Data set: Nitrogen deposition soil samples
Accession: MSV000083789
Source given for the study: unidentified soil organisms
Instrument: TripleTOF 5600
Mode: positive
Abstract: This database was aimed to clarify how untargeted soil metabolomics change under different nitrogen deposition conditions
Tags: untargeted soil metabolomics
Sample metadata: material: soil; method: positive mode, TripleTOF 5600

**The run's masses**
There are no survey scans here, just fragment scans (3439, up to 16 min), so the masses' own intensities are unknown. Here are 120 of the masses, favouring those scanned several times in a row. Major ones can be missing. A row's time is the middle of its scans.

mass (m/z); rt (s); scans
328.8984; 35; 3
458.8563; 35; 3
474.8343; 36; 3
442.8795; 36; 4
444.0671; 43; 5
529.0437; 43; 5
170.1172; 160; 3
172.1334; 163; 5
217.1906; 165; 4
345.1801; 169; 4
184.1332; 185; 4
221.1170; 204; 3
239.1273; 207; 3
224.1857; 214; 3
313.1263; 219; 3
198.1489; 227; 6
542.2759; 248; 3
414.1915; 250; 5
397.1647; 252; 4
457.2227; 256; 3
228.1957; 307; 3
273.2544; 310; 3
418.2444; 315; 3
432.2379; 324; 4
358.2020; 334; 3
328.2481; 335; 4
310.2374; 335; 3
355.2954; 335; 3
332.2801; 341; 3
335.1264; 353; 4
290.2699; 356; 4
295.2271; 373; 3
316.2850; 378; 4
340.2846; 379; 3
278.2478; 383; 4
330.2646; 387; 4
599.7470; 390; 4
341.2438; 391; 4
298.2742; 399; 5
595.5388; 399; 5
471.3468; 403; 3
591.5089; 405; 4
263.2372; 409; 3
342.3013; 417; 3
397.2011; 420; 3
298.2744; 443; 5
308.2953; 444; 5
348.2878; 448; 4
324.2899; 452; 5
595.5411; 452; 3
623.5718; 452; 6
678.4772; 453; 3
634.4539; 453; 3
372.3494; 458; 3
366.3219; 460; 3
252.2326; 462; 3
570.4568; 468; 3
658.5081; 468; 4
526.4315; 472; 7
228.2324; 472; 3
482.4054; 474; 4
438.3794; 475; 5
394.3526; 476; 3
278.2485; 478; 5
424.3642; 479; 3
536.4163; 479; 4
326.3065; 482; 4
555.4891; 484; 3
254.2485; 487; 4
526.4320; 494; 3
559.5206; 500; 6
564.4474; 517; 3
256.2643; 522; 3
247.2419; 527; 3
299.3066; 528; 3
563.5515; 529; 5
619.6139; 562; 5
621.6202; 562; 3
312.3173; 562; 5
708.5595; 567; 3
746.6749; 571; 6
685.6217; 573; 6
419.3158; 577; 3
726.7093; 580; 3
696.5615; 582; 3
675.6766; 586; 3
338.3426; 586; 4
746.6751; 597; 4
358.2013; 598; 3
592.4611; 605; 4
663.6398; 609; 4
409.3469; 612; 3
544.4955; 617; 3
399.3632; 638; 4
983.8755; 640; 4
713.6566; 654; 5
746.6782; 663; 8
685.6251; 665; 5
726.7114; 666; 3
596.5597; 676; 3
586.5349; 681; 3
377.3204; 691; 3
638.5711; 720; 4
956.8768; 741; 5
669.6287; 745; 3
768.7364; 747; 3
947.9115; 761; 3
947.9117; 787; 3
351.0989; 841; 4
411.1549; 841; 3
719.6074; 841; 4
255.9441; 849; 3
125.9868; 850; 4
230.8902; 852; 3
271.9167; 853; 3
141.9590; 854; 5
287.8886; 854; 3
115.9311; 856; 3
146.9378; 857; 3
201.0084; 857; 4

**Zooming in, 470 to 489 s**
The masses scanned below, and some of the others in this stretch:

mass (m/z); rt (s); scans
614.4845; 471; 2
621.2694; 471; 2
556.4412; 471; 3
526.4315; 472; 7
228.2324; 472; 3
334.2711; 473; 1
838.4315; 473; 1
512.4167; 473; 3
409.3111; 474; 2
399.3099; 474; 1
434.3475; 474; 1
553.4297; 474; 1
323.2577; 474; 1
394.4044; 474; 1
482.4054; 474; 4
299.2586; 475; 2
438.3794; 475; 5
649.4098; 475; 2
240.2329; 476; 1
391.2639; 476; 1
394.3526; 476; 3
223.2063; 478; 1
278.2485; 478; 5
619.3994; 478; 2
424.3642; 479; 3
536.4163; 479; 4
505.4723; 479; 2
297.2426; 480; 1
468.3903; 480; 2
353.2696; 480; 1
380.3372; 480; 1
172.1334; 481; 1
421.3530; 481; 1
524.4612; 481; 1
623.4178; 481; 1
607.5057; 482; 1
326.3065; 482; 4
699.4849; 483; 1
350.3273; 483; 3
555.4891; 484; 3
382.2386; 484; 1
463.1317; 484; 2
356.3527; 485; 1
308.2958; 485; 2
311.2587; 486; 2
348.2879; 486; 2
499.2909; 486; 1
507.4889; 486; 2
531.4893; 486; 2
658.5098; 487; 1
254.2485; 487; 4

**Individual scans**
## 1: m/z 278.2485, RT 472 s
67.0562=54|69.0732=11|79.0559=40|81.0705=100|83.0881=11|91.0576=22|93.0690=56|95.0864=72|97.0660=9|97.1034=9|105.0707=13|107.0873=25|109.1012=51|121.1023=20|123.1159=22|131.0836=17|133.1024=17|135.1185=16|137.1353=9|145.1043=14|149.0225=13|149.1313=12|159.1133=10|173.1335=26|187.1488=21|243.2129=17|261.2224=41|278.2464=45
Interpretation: The ion is C18H32NO+.
Assigned peaks:
278.2464 = C18H32NO+ (precursor)
261.2224 = C18H29O+ loss of NH3
243.2129 = C18H27+ loss of H2O + NH3
149.1313 = C11H17+
135.1185 = C10H15+
133.1024 = C10H13+
123.1159 = C9H15+
121.1023 = C9H13+
109.1012 = C8H13+
107.0873 = C8H11+
105.0707 = C8H9+
97.0660 = C6H9O+
95.0864 = C7H11+
93.0690 = C7H9+
81.0705 = C6H9+
79.0559 = C6H7+

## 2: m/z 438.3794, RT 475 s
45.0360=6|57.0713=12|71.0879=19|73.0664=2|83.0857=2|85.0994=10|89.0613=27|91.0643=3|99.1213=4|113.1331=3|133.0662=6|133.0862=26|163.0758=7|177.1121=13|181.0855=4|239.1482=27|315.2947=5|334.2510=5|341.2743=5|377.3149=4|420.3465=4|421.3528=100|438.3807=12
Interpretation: C23H52NO6+; most likely C23H48O6 as [M+NH4]+. No structure assigned.
Assigned peaks:
438.3807 = C23H52NO6+ (precursor)
421.3528 = C23H49O6+ loss of NH3
239.1482 = C10H23O6+
133.0662 = C9H9O+
57.0713 = C4H9+
Ranked candidates for C23H48O6 [M+NH4]+:
2-[2-[2-[2-(2-tridecoxyethoxy)ethoxy]ethoxy]ethoxy]ethanol, CCCCCCCCCCCCCOCCOCCOCCOCCOCCO, p=0.13
CC(C)CCCCCCCCCCOCCOCCOCCOCCOCCO, p=0.09
CCCCCCCCCCC(C)COCCOCCOCCOCCOCCO (in silico), p=0.03
other, p=0.75

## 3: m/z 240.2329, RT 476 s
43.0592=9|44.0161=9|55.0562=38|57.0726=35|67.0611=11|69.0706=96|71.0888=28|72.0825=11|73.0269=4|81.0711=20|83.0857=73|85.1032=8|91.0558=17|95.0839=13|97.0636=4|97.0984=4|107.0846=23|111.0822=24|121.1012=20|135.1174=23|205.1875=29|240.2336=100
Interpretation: The ion is C15H30NO+.
Assigned peaks:
240.2336 = C15H30NO+ (precursor)
121.1012 = C9H13+
111.0822 = C7H11O+
107.0846 = C8H11+
97.0636 = C6H9O+
91.0558 = C7H7+
83.0857 = C6H11+
81.0711 = C6H9+
72.0825 = C4H10N+
69.0706 = C5H9+
Ranked candidates for C15H29NO [M+H]+:
azacyclohexadecan-2-one, O=C1CCCCCCCCCCCCCCN1, p=0.13
other, p=0.87

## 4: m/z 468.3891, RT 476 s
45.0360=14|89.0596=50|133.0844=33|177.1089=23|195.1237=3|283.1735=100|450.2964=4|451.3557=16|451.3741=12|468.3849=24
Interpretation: C24H54NO7+; most likely C24H50O7 as [M+NH4]+. No structure assigned.
Assigned peaks:
283.1735 = C12H27O7+
Ranked candidates for C24H50O7 [M+NH4]+:
Hexaethylene glycol monododecyl ether, CCCCCCCCCCCCOCCOCCOCCOCCOCCOCCO, p=0.45
CCCCCCCCCCC(C)OCCOCCOCCOCCOCCOCCO (in silico), p=0.04
CCCCCCCC(CCCC)OCCOCCOCCOCCOCCOCCO, p=0.03
other, p=0.48

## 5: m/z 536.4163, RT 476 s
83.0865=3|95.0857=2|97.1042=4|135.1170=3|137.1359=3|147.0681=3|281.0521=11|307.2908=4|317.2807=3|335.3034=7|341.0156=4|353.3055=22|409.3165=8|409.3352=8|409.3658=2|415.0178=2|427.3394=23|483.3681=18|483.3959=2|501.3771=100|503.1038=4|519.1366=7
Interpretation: C28H58NO8+; most likely C28H54O8 as [M+NH4]+. No structure assigned. Likely class: Glycerolipids.
Assigned peaks:
501.3771 = C28H53O7+ loss of H2O + NH3
483.3681 = C28H51O6+ loss of 2 H2O + NH3
427.3394 = C25H47O5+
409.3352 = C25H45O4+
409.3165 = C21H45O7+
Ranked candidates for C28H54O8 [M+NH4]+:
O=C(CCCCCCCCCCCCCCCCCCCCC(=O)OCC(O)CO)OCC(O)CO (in silico), p=0.15
O=C(CCCCCCCCCCCCCCCCCCCCC(=O)OC(CO)CO)OC(CO)CO (in silico), p=0.05
CC(C)CCCCCCCCCCCCCCCC(CC(=O)OCC(O)CO)C(=O)OCC(O)CO, p=0.05
other, p=0.75

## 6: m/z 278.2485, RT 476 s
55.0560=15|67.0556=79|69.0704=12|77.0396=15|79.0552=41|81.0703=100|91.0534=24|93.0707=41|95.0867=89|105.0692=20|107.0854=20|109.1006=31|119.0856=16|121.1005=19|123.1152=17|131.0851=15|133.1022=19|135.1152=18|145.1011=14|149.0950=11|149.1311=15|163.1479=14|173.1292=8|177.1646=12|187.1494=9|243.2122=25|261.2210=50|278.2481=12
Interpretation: The ion is C18H32NO+.
Assigned peaks:
278.2481 = C18H32NO+ (precursor)
261.2210 = C18H29O+ loss of NH3
243.2122 = C18H27+ loss of H2O + NH3
177.1646 = C13H21+
163.1479 = C12H19+
149.0950 = C10H13O+
145.1011 = C11H13+
133.1022 = C10H13+
131.0851 = C10H11+
121.1005 = C9H13+
119.0856 = C9H11+
109.1006 = C8H13+
107.0854 = C8H11+
105.0692 = C8H9+
95.0867 = C7H11+
93.0707 = C7H9+
91.0534 = C7H7+
81.0703 = C6H9+
79.0552 = C6H7+
77.0396 = C6H5+
69.0704 = C5H9+
67.0556 = C5H7+

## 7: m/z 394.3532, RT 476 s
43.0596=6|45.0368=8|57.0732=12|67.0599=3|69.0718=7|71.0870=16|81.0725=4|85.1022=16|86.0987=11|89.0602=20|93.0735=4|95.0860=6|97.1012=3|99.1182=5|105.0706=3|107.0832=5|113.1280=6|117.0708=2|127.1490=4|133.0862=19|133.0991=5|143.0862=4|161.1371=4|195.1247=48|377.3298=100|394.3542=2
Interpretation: C21H48NO5+; most likely C21H44O5 as [M+NH4]+. No structure assigned.
Assigned peaks:
394.3542 = C21H48NO5+ (precursor)
377.3298 = C21H45O5+ loss of NH3
195.1247 = C8H19O5+
99.1182 = C7H15+
95.0860 = C7H11+
85.1022 = C6H13+
71.0870 = C5H11+
Ranked candidates for C21H44O5 [M+NH4]+:
2-[2-[2-(2-tridecoxyethoxy)ethoxy]ethoxy]ethanol, CCCCCCCCCCCCCOCCOCCOCCOCCO, p=0.21
other, p=0.79

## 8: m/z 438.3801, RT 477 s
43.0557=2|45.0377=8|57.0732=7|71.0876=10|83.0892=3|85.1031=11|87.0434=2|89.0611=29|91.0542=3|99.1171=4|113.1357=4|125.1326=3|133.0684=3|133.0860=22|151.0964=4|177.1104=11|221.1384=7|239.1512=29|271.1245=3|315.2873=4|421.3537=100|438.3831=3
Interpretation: C23H52NO6+; most likely C23H48O6 as [M+NH4]+. No structure assigned. Likely class: Organooxygen compounds.
Assigned peaks:
438.3831 = C23H52NO6+ (precursor)
421.3537 = C23H49O6+ loss of NH3
239.1512 = C10H23O6+
99.1171 = C7H15+
Ranked candidates for C23H48O6 [M+NH4]+:
2-[2-[2-[2-(2-tridecoxyethoxy)ethoxy]ethoxy]ethoxy]ethanol, CCCCCCCCCCCCCOCCOCCOCCOCCOCCO, p=0.13
CC(C)CCCCCCCCCCOCCOCCOCCOCCOCCO, p=0.09
CCCCCCCCCCC(C)COCCOCCOCCOCCOCCO (in silico), p=0.03
other, p=0.75

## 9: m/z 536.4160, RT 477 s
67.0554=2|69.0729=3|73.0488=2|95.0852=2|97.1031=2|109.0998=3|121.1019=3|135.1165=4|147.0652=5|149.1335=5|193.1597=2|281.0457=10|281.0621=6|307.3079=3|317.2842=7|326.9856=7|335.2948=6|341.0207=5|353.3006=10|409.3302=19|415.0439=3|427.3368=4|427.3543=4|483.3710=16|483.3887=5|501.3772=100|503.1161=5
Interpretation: C28H58NO8+; most likely C28H54O8 as [M+NH4]+. No structure assigned.
Assigned peaks:
501.3772 = C28H53O7+ loss of H2O + NH3
483.3710 = C28H51O6+ loss of 2 H2O + NH3
409.3302 = C25H45O4+
149.1335 = C11H17+
147.0652 = C6H11O4+
135.1165 = C10H15+
Ranked candidates for C28H54O8 [M+NH4]+:
O=C(CCCCCCCCCCCCCCCCCCCCC(=O)OCC(O)CO)OCC(O)CO (in silico), p=0.15
O=C(CCCCCCCCCCCCCCCCCCCCC(=O)OC(CO)CO)OC(CO)CO (in silico), p=0.05
CC(C)CCCCCCCCCCCCCCCC(CC(=O)OCC(O)CO)C(=O)OCC(O)CO, p=0.05
other, p=0.75

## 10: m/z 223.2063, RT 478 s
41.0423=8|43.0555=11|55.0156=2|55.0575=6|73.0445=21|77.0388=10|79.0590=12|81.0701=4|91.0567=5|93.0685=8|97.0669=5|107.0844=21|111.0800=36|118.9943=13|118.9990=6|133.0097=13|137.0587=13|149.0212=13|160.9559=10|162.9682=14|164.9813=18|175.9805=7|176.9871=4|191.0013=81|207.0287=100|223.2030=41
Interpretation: Ion formula probably C15H27O+. Much of the strong signal is not assigned to this ion.

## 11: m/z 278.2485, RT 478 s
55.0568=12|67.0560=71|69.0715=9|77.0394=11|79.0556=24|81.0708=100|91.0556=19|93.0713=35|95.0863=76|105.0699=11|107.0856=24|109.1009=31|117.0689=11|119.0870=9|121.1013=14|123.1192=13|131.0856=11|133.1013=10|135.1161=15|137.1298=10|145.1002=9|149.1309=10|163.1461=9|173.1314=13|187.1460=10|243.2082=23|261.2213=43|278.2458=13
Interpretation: The ion is C18H32NO+.
Assigned peaks:
278.2458 = C18H32NO+ (precursor)
261.2213 = C18H29O+ loss of NH3
145.1002 = C11H13+
135.1161 = C10H15+
133.1013 = C10H13+
131.0856 = C10H11+
121.1013 = C9H13+
119.0870 = C9H11+
117.0689 = C9H9+
109.1009 = C8H13+
107.0856 = C8H11+
105.0699 = C8H9+
95.0863 = C7H11+
93.0713 = C7H9+
91.0556 = C7H7+
81.0708 = C6H9+
79.0556 = C6H7+
77.0394 = C6H5+
69.0715 = C5H9+

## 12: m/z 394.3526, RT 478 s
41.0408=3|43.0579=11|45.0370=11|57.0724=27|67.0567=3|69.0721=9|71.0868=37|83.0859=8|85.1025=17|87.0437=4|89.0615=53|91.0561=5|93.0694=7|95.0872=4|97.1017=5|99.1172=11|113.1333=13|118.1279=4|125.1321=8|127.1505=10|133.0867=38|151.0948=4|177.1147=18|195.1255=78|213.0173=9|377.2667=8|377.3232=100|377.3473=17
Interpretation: Ion formula probably C21H48NO5+. A better scan would help confirm this.

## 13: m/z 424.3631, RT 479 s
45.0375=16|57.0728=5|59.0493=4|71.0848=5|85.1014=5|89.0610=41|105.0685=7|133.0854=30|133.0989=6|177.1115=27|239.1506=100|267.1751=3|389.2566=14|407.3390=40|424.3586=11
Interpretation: Likely Laureth-5, CCCCCCCCCCCCOCCOCCOCCOCCOCCO or a close isomer (C22H46O6, [M+NH4]+).
Assigned peaks:
407.3390 = C22H47O6+ loss of NH3
239.1506 = C10H23O6+
85.1014 = C6H13+
71.0848 = C5H11+
59.0493 = C3H7O+
Ranked candidates for C22H46O6 [M+NH4]+:
Laureth-5, CCCCCCCCCCCCOCCOCCOCCOCCOCCO, p=0.45
CCCCCCCCCCC(C)OCCOCCOCCOCCOCCO, p=0.17
CCCCCCCCCC(CC)OCCOCCOCCOCCOCCO, p=0.09
CCCCCCCC(CCCC)OCCOCCOCCOCCOCCO, p=0.04
other, p=0.25

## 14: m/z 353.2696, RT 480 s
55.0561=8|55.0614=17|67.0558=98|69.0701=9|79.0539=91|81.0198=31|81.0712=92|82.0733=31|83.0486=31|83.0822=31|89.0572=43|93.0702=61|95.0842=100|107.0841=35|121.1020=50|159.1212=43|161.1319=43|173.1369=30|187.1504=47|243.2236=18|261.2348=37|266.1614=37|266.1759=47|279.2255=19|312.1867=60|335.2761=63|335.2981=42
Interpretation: The ion is C21H37O4+.
Assigned peaks:
187.1504 = C14H19+
161.1319 = C12H17+
121.1020 = C9H13+
95.0842 = C7H11+
93.0702 = C7H9+
83.0486 = C5H7O+
81.0712 = C6H9+
79.0539 = C6H7+
69.0701 = C5H9+
67.0558 = C5H7+

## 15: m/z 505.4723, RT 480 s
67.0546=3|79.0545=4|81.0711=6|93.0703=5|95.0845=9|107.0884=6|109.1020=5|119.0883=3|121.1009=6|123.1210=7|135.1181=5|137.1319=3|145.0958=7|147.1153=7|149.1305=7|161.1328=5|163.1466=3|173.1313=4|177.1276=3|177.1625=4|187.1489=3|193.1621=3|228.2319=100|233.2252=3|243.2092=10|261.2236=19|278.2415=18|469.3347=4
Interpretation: Ion formula probably C32H61N2O2+.
Assigned peaks:
261.2236 = C18H29O+
228.2319 = C14H30NO+
177.1625 = C13H21+
161.1328 = C12H17+
135.1181 = C10H15+
121.1009 = C9H13+
109.1020 = C8H13+
95.0845 = C7H11+
93.0703 = C7H9+
81.0711 = C6H9+
Ranked candidates for C32H57NO2 [M+NH4]+:
CCC=CCC=CCC=CCCCCCCCC(=O)NC(=O)CCCCCCCCCCCCC (in silico), p=0.20
other, p=0.80

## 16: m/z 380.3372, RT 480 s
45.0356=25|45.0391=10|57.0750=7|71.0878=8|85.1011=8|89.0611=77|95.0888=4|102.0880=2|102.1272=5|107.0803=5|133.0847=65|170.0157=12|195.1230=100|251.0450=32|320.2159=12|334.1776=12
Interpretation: [M+NH4]+ of C20H42O5; a weak lead is 3,6,9,12-Tetraoxatetracosan-1-ol, CCCCCCCCCCCCOCCOCCOCCOCCO or something close to it. Likely class: Organooxygen compounds.
Assigned peaks:
195.1230 = C8H19O5+
85.1011 = C6H13+

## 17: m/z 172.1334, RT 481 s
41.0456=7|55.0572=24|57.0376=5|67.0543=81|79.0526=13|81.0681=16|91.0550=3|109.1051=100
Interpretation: The ion is C9H18NO2+. A better scan would help confirm this. Much of the strong signal is not assigned to this ion.

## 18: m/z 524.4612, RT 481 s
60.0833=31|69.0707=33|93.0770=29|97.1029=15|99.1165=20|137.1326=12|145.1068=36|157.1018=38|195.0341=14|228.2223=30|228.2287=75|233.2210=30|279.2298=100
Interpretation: Small ions: 157.1018 C12H13+, 99.1165 C7H15+, 97.1029 C7H13+, 69.0707 C5H9+.

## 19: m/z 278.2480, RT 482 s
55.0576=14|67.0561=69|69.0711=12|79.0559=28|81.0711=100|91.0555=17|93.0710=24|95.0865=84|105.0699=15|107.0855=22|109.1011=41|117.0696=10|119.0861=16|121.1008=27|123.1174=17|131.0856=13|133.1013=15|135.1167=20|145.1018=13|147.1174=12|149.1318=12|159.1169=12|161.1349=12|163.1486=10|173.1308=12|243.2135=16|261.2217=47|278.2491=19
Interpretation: The ion is C18H32NO+.
Assigned peaks:
278.2491 = C18H32NO+ (precursor)
261.2217 = C18H29O+ loss of NH3
243.2135 = C18H27+ loss of H2O + NH3
163.1486 = C12H19+
149.1318 = C11H17+
147.1174 = C11H15+
145.1018 = C11H13+
135.1167 = C10H15+
133.1013 = C10H13+
131.0856 = C10H11+
123.1174 = C9H15+
121.1008 = C9H13+
119.0861 = C9H11+
117.0696 = C9H9+
109.1011 = C8H13+
107.0855 = C8H11+
105.0699 = C8H9+
95.0865 = C7H11+
93.0710 = C7H9+
91.0555 = C7H7+
81.0711 = C6H9+
79.0559 = C6H7+
69.0711 = C5H9+

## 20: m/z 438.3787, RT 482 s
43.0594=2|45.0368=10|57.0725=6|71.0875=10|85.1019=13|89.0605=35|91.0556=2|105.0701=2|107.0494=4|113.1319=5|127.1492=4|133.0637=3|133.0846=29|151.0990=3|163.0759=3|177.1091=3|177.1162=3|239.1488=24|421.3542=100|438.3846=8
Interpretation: C23H52NO6+; most likely C23H48O6 as [M+NH4]+. No structure assigned.
Assigned peaks:
438.3846 = C23H52NO6+ (precursor)
421.3542 = C23H49O6+ loss of NH3
239.1488 = C10H23O6+
127.1492 = C9H19+
113.1319 = C8H17+
85.1019 = C6H13+
Ranked candidates for C23H48O6 [M+NH4]+:
2-[2-[2-[2-(2-tridecoxyethoxy)ethoxy]ethoxy]ethoxy]ethanol, CCCCCCCCCCCCCOCCOCCOCCOCCOCCO, p=0.13
CC(C)CCCCCCCCCCOCCOCCOCCOCCOCCO, p=0.09
CCCCCCCCCCC(C)COCCOCCOCCOCCOCCO (in silico), p=0.03
other, p=0.75

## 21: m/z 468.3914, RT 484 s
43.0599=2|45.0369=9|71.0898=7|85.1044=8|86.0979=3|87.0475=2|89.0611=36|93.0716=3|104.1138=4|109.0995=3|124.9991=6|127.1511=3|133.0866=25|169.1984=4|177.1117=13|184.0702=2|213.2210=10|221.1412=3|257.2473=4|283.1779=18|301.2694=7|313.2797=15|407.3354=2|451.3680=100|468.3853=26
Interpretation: [M+NH4]+ of C24H50O7; a weak lead is Hexaethylene glycol monododecyl ether, CCCCCCCCCCCCOCCOCCOCCOCCOCCOCCO or something close to it.
Assigned peaks:
468.3853 = C24H54NO7+ (precursor)
451.3680 = C24H51O7+ loss of NH3
283.1779 = C12H27O7+
213.2210 = C14H29O+

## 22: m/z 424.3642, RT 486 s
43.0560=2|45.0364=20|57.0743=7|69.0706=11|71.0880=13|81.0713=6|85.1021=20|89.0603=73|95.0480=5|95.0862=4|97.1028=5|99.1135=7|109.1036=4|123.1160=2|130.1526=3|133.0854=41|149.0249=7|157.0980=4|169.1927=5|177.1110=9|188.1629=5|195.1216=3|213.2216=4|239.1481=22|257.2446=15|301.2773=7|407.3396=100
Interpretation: Likely Laureth-5, CCCCCCCCCCCCOCCOCCOCCOCCOCCO or a close isomer (C22H46O6, [M+NH4]+).
Assigned peaks:
407.3396 = C22H47O6+ loss of NH3
239.1481 = C10H23O6+
213.2216 = C14H29O+
97.1028 = C7H13+
95.0480 = C6H7O+
85.1021 = C6H13+
81.0713 = C6H9+
69.0706 = C5H9+

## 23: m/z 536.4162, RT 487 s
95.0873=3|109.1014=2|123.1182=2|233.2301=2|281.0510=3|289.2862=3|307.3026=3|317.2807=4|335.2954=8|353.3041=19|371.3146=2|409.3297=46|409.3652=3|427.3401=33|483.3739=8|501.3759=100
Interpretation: C28H58NO8+; most likely C28H54O8 as [M+NH4]+. No structure assigned.
Assigned peaks:
501.3759 = C28H53O7+ loss of H2O + NH3
483.3739 = C28H51O6+ loss of 2 H2O + NH3
427.3401 = C25H47O5+
409.3297 = C25H45O4+
Ranked candidates for C28H54O8 [M+NH4]+:
O=C(CCCCCCCCCCCCCCCCCCCCC(=O)OCC(O)CO)OCC(O)CO (in silico), p=0.15
O=C(CCCCCCCCCCCCCCCCCCCCC(=O)OC(CO)CO)OC(CO)CO (in silico), p=0.05
CC(C)CCCCCCCCCCCCCCCC(CC(=O)OCC(O)CO)C(=O)OCC(O)CO, p=0.05
other, p=0.75

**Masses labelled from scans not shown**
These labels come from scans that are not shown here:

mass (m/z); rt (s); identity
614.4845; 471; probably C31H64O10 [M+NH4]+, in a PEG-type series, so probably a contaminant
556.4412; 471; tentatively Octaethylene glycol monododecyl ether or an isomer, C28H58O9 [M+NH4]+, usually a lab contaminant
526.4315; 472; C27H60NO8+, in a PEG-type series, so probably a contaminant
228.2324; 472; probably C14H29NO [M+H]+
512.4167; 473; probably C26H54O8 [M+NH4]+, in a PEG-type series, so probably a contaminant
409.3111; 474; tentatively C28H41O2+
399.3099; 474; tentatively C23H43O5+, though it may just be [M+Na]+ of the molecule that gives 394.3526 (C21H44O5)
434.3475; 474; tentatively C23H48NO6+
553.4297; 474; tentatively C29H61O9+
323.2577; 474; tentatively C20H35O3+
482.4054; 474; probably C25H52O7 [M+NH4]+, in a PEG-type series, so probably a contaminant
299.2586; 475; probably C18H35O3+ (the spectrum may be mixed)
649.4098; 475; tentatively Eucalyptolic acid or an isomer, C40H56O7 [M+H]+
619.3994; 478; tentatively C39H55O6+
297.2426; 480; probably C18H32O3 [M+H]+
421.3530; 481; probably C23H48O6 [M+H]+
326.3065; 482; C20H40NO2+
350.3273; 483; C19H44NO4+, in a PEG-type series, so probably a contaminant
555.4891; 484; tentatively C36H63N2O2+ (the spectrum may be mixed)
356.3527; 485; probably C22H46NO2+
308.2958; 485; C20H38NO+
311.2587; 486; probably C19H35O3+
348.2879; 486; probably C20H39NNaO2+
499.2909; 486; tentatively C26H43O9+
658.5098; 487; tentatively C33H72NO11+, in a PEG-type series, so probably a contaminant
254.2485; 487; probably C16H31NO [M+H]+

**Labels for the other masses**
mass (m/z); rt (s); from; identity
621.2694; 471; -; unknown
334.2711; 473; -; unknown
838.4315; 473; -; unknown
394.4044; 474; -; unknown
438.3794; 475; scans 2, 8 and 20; probably C23H48O6 [M+NH4]+, in a PEG-type series, so probably a contaminant
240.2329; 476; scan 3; C15H30NO+
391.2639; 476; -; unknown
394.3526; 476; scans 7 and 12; probably C21H44O5 [M+NH4]+, in a PEG-type series, so probably a contaminant
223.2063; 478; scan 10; tentatively C15H27O+ (the spectrum may be mixed)
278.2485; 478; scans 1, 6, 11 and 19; C18H32NO+
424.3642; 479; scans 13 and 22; likely Laureth-5 or an isomer, C22H46O6 [M+NH4]+, usually a lab contaminant
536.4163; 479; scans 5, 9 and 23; probably C28H54O8 [M+NH4]+
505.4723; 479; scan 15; tentatively C32H61N2O2+
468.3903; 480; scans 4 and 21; tentatively Hexaethylene glycol monododecyl ether or an isomer, C24H50O7 [M+NH4]+, usually a lab contaminant
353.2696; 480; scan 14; C21H37O4+
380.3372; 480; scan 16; tentatively 3,6,9,12-Tetraoxatetracosan-1-ol or an isomer, C20H42O5 [M+NH4]+, usually a lab contaminant
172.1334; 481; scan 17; probably C9H18NO2+ (the spectrum may be mixed)
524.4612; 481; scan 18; unknown
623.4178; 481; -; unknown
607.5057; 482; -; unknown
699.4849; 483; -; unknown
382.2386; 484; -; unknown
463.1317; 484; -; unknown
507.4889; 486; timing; probably [2M+H]+ of the molecule that gives 254.2485 (C16H31NO)
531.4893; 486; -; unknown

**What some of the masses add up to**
- At 487 s, 2 masses probably come from one molecule, C16H31NO: 254.2485 [M+H]+ and 507.4889 [2M+H]+.